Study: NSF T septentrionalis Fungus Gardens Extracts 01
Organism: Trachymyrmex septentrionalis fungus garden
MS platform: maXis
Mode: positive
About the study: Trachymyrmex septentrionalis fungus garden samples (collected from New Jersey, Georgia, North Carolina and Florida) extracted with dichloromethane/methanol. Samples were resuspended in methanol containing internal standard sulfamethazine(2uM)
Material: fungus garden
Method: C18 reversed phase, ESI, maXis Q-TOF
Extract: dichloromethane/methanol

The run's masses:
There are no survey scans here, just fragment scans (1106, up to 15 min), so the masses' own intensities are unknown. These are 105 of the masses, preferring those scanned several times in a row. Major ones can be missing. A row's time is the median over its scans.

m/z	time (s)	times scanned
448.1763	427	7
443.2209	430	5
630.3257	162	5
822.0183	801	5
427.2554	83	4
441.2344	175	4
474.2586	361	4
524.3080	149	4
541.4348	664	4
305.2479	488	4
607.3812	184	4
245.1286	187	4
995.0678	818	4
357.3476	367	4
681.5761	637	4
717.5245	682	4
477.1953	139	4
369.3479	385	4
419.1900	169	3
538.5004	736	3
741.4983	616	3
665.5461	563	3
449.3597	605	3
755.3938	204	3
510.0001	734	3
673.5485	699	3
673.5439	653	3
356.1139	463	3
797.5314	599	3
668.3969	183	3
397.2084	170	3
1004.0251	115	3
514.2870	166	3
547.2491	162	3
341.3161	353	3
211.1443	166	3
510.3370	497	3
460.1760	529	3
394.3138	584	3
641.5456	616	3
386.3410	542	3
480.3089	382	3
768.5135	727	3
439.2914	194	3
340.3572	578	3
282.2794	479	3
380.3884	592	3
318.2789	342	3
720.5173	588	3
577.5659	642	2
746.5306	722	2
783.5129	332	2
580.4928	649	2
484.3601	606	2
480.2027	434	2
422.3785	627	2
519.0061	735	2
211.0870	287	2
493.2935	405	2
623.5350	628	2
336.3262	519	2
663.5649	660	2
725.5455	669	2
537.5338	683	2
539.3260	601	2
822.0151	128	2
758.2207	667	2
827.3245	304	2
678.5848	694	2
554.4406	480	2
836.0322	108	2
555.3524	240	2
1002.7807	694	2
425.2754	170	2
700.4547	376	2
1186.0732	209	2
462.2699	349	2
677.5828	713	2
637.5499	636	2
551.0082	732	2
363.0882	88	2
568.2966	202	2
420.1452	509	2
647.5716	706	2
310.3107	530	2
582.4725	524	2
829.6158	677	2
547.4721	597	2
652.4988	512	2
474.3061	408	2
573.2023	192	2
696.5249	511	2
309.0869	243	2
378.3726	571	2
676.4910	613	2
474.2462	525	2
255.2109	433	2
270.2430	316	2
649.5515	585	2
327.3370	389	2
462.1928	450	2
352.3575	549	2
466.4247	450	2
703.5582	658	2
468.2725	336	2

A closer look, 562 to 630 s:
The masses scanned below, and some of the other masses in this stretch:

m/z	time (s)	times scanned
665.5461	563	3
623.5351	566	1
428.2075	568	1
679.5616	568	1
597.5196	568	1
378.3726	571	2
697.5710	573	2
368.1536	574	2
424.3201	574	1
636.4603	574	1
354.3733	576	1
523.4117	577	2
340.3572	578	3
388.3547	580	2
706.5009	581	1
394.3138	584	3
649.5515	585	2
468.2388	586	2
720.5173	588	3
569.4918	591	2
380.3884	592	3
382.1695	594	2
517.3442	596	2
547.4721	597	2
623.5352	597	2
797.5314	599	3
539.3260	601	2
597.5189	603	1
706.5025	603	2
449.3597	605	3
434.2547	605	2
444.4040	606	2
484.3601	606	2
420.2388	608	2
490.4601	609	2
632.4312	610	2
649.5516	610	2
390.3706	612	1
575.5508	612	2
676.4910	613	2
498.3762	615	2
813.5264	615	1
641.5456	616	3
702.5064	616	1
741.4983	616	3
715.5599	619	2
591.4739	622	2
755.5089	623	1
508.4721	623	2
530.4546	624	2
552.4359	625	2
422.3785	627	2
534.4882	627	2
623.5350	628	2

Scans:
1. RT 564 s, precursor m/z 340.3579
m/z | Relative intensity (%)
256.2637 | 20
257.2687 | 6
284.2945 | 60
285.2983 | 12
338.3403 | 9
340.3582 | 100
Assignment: Formula candidates: C22H46NO+ 0.79. The first would be C22H45NO as [M+H]+. Assuming C22H46NO+: peaks explained: 284.2945 C18H38NO+, 256.2637 C16H34NO+. Precursor loses C4H8 to 284.2945.

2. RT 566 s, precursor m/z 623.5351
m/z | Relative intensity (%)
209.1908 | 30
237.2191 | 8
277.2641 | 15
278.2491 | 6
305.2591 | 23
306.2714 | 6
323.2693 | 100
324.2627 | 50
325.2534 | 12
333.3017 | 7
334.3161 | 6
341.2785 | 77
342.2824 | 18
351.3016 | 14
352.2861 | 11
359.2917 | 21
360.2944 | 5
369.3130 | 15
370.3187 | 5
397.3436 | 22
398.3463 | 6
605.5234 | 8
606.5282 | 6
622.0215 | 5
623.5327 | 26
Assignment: Ion formula probably C37H71N2O5+.
Peaks: 277.2641 = C18H33N2+; 305.2591 = C19H33N2O+; 323.2693 = C19H35N2O2+; 325.2534 = C23H33O+; 341.2785 = C19H37N2O3+; 351.3016 = C21H39N2O2+; 359.2917 = C19H39N2O4+; 397.3436 = C23H45N2O3+; 605.5234 = C37H69N2O4+ (H2O lost); 623.5327 = C37H71N2O5+ (precursor)

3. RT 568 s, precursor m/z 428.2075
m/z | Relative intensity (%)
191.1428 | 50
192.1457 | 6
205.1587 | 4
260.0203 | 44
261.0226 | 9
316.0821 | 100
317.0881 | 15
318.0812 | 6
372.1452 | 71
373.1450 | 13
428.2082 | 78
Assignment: Likely formula C25H33NOS2 ([M+H]+, ion C25H34NOS2+). Likely class: Benzothiazoles.
Peaks: 191.1428 = C13H19O+; 205.1587 = C14H21O+; 260.0203 = C13H10NOS2+; 316.0821 = C17H18NOS2+; 372.1452 = C21H26NOS2+ (C4H8 lost); 428.2082 = C25H34NOS2+ (precursor)

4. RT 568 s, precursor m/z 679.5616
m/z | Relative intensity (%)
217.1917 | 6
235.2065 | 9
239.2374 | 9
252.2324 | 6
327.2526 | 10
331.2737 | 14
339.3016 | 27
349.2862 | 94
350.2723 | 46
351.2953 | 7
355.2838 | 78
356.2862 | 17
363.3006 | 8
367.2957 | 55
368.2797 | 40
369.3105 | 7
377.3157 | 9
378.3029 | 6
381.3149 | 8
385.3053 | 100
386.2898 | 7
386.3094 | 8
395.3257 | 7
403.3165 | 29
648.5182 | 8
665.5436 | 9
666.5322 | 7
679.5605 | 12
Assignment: Formula candidates: C40H75N2O6+ 0.32.

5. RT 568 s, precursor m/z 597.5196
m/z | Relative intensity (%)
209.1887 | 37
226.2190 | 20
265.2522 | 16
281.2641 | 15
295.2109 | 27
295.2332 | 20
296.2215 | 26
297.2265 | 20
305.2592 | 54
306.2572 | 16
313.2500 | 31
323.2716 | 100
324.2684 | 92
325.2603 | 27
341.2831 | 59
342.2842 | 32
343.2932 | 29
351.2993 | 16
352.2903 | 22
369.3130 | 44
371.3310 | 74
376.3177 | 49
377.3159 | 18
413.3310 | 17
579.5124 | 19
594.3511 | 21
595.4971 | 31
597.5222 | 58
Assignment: The ion is C35H69N2O5+. This scan alone may not settle the call.

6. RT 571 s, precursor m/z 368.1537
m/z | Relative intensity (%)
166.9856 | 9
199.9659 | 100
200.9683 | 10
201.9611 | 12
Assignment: Ion formula probably C19H30NS3+. Some main peaks are unassigned, so the spectrum may be mixed.

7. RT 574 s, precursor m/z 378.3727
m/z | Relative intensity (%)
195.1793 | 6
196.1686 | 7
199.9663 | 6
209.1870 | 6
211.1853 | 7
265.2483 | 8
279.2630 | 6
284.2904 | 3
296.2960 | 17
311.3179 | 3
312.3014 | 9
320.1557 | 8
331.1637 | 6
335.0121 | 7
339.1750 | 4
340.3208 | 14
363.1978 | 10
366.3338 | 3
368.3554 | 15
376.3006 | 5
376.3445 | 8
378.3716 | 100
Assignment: Ion formula probably C25H48NO+.

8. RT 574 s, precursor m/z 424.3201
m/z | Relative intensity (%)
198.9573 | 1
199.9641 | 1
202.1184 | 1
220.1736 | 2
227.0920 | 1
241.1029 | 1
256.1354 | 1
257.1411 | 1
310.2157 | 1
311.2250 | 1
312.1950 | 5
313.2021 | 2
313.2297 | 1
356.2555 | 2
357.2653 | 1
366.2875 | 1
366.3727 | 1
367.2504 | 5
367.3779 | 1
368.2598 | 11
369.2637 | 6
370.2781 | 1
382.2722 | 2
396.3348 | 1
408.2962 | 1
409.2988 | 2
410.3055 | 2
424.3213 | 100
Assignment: Likely formula C28H41NO2 ([M+H]+, ion C28H42NO2+).
Structure candidates for C28H41NO2 [M+H]+, most likely first: 39% CC(C)(C)C1=CC(=Nc2cc(C(C)(C)C)c(O)c(C(C)(C)C)c2)C=C(C(C)(C)C)C1=O; 7% CC(C)(C)C1=CC(=Nc2cc(C(C)(C)C)c(O)c(C(C)(C)C)c2)C(=O)C(C(C)(C)C)=C1; 4% CC(C)(C)C1=CC(=O)C=C(C(C)(C)C)C1=Nc1cc(C(C)(C)C)c(O)c(C(C)(C)C)c1; 3% CC(C)(C)C1=CC(=Nc2cc(C(C)(C)C)cc(C(C)(C)C)c2O)C(=O)C(C(C)(C)C)=C1; 47% not listed
Peaks: 310.2157 = C21H28NO+; 311.2250 = C21H29NO+•; 312.1950 = C20H26NO2+; 313.2021 = C20H27NO2+•; 367.2504 = C24H33NO2+•; 368.2598 = C24H34NO2+ (C4H8 lost); 382.2722 = C25H36NO2+ (C3H6 lost); 409.2988 = C27H39NO2+•; 410.3055 = C27H40NO2+ (CH2 lost); 424.3213 = C28H42NO2+ (precursor)

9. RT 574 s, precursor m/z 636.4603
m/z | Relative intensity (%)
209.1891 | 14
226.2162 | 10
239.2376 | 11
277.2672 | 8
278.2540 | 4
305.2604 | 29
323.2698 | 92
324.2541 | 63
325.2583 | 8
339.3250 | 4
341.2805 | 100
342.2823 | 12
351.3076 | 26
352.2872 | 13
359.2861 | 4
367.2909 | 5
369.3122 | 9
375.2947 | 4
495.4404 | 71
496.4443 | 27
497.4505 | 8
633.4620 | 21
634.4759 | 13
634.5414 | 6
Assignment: [M+H]+ of PE 28:0, C33H66NO8P (rule-based lipid annotation).
Peaks: 209.1891 = C14H25O+; 226.2162 = C14H28NO+; 239.2376 = C16H31O+; 323.2698 = C17H40O3P+; 324.2541 = C19H34NO3+; 339.3250 = C22H43O2+; 495.4404 = C31H59O4+

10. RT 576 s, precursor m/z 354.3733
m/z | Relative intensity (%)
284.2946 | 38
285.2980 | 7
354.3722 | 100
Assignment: Likely formula C23H47NO ([M+H]+, ion C23H48NO+).
Peaks: 284.2946 = C18H38NO+ (C5H10 lost); 354.3722 = C23H48NO+ (precursor)

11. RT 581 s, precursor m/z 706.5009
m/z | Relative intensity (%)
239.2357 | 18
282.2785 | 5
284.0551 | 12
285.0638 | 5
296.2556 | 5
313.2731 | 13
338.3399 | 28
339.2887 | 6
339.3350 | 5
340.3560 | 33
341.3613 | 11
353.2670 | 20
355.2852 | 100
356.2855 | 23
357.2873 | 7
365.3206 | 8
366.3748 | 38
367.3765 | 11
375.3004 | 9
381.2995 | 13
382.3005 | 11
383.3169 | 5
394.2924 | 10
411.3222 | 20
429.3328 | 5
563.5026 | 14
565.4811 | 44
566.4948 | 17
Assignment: Likely formula C37H72NO9P ([M+H]+, ion C37H73NO9P+). Likely class: Glycerophospholipids.
Peaks: 239.2357 = C16H31O+; 282.2785 = C18H36NO+; 313.2731 = C19H37O3+; 338.3399 = C22H44NO+; 339.2887 = C21H39O3+; 340.3560 = C22H46NO+; 353.2670 = C21H37O4+; 355.2852 = C21H39O4+; 365.3206 = C27H41+; 375.3004 = C21H44O3P+; 381.2995 = C23H41O4+; 383.3169 = C23H43O4+; 411.3222 = C21H48O5P+; 563.5026 = C36H67O4+; 565.4811 = C35H65O5+

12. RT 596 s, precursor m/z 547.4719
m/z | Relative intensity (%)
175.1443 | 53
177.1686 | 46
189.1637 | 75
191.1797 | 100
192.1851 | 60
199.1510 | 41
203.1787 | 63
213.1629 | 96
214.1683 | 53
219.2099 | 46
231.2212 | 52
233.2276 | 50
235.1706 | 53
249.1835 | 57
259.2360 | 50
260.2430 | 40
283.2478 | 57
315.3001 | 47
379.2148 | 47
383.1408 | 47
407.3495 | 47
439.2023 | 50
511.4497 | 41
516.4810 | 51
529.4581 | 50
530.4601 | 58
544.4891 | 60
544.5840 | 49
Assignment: The ion is C35H63O4+. Some main peaks are unassigned, so the spectrum may be mixed.

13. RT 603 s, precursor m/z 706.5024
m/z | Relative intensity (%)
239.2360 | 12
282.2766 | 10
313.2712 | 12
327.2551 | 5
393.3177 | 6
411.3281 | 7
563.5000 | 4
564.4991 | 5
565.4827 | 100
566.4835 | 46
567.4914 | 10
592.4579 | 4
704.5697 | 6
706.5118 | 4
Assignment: The ion is C37H73NO9P+. Likely class: Glycerophospholipids.
Peaks: 239.2360 = C16H31O+; 564.4991 = C35H66NO4+; 565.4827 = C35H65O5+; 567.4914 = C35H68O3P+; 592.4579 = C35H62NO6+

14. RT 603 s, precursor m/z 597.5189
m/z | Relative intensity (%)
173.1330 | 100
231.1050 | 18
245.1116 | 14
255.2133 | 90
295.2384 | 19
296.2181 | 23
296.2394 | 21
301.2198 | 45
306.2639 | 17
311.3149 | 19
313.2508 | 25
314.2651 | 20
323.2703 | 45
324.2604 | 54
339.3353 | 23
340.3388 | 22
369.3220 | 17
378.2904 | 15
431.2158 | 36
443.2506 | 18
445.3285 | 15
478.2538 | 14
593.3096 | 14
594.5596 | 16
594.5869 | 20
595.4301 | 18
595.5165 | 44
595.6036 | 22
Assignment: The ion is C35H69N2O5+. This scan alone may not settle the call.

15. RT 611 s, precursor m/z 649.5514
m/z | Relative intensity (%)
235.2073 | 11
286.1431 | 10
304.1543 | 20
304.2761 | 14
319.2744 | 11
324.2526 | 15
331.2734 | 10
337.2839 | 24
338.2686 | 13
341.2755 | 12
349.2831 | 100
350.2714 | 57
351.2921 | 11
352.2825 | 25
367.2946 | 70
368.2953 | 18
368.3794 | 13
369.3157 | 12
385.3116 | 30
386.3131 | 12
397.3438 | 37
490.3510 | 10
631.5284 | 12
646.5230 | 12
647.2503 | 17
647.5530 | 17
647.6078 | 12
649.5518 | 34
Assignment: Ion formula probably C39H73N2O5+.
Peaks: 286.1431 = C17H20NO3+; 304.1543 = C17H22NO4+; 304.2761 = C21H36O+•; 319.2744 = C20H35N2O+; 324.2526 = C19H34NO3+; 331.2734 = C21H35N2O+; 337.2839 = C20H37N2O2+; 338.2686 = C20H36NO3+; 349.2831 = C21H37N2O2+; 350.2714 = C24H34N2+•; 351.2921 = C25H37N+•; 367.2946 = C21H39N2O3+; 397.3438 = C23H45N2O3+; 649.5518 = C39H73N2O5+ (precursor)

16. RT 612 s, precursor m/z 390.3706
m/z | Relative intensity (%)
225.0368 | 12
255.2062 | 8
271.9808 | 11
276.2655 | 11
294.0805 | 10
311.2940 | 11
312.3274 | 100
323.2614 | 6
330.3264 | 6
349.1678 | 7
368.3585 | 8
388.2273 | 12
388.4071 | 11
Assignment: The ion is C24H49NNaO+. Another ion of the same compound would help confirm this.

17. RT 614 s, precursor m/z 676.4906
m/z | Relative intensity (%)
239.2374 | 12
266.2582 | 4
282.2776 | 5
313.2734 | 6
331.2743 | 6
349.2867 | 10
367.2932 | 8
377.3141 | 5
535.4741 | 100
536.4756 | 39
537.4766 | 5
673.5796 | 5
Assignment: Fragments are those of a phosphatidylethanolamine. Mass fits PE 31:1, C36H70NO8P, as [M+H]+.
Peaks: 239.2374 = C16H31O+; 282.2776 = C18H36NO+; 313.2734 = C19H37O3+; 349.2867 = C19H42O3P+; 535.4741 = C34H63O4+

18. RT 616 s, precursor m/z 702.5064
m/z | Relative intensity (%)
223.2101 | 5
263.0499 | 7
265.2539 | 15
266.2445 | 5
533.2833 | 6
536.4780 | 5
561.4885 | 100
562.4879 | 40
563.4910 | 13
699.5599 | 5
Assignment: Level 3: PE 33:2 | C38H72NO8P | [M+H]+.
Peaks: 536.4780 = C30H67NO4P+; 561.4885 = C36H65O4+

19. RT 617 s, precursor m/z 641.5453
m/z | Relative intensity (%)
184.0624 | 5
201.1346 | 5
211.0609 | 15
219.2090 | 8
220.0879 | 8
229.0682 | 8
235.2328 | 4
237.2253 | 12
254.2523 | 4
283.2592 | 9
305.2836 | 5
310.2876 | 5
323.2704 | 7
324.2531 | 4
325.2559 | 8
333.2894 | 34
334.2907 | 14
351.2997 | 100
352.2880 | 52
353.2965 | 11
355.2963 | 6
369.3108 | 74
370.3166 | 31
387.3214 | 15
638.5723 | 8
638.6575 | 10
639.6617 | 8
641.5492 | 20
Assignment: Ion formula probably C37H73N2O6+. Another ion of the same compound would help confirm this.
Peaks: 211.0609 = C10H11O5+; 305.2836 = C21H37O+; 323.2704 = C19H35N2O2+; 324.2531 = C19H34NO3+; 333.2894 = C21H37N2O+; 351.2997 = C21H39N2O2+; 352.2880 = C24H36N2+•; 355.2963 = C20H39N2O3+; 369.3108 = C21H41N2O3+; 387.3214 = C21H43N2O4+; 641.5492 = C37H73N2O6+ (precursor)

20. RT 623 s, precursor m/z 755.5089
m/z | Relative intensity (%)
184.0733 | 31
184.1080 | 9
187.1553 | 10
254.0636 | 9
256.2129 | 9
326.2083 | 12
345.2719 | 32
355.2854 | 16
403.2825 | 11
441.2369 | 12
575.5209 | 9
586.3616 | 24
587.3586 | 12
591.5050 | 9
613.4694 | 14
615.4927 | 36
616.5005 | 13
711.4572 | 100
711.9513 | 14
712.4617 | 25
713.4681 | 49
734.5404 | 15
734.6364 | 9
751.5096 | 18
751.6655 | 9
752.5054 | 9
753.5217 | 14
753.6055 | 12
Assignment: Ion formula probably C42H73N2NaO6P+.
Peaks: 575.5209 = C41H67O+; 586.3616 = C32H54NNaO5P+; 711.4572 = C40H67NNaO6P+•

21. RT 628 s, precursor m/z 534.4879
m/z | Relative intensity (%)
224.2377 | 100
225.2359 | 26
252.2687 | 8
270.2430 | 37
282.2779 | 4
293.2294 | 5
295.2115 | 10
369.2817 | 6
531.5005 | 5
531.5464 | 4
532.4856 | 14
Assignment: Formula candidates: C34H64NO3+ 0.62. The first would be C34H63NO3 as [M+H]+. Assuming C34H64NO3+: fragment formulas: 282.2779 C18H36NO+, 270.2430 C16H32NO2+, 252.2687 C17H34N+, 224.2377 C15H30N+.

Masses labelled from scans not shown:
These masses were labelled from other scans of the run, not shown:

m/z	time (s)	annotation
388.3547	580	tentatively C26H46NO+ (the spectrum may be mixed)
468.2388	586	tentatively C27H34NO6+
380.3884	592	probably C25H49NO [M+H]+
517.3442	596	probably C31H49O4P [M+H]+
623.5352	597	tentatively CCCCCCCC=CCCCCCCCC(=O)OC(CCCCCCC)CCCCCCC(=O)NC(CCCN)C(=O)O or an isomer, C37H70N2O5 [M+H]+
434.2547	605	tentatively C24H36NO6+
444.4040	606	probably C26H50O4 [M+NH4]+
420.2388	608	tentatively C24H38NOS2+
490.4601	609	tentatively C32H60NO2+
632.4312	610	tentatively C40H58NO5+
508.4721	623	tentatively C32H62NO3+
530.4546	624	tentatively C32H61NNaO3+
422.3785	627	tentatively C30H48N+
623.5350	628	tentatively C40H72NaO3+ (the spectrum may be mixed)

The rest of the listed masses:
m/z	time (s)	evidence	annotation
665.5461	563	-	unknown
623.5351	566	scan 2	tentatively C37H71N2O5+
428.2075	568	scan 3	probably C25H33NOS2 [M+H]+
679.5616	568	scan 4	unknown
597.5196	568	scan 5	probably C35H69N2O5+
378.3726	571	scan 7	tentatively C25H48NO+
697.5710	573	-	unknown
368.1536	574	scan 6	tentatively C19H30NS3+ (the spectrum may be mixed)
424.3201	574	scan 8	probably C28H41NO2 [M+H]+
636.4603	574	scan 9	PE 28:0, C33H66NO8P [M+H]+
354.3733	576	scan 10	probably C23H47NO [M+H]+
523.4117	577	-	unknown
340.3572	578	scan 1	unknown
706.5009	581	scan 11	probably C37H72NO9P [M+H]+
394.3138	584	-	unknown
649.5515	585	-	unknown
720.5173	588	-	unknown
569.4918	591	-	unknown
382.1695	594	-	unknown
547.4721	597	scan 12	probably C35H63O4+ (the spectrum may be mixed)
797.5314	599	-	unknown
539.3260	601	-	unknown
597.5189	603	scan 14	probably C35H69N2O5+
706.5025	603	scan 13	C37H73NO9P+
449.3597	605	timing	probably [M+Na]+ of the molecule that gives 444.4040 (C26H50O4)
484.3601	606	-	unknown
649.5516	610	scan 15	tentatively C39H73N2O5+
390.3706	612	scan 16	probably C24H49NNaO+
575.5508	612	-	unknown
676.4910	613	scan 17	PE 31:1, C36H70NO8P [M+H]+
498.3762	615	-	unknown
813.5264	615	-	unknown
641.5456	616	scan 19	tentatively C37H73N2O6+
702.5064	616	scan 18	PE 33:2, C38H72NO8P [M+H]+
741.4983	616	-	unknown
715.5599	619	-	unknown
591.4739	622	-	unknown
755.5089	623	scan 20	tentatively C42H73N2NaO6P+
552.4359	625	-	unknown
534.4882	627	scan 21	unknown

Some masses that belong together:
- At 606 s, 2 masses probably come from one molecule, C26H50O4: 444.4040 [M+NH4]+ and 449.3597 [M+Na]+.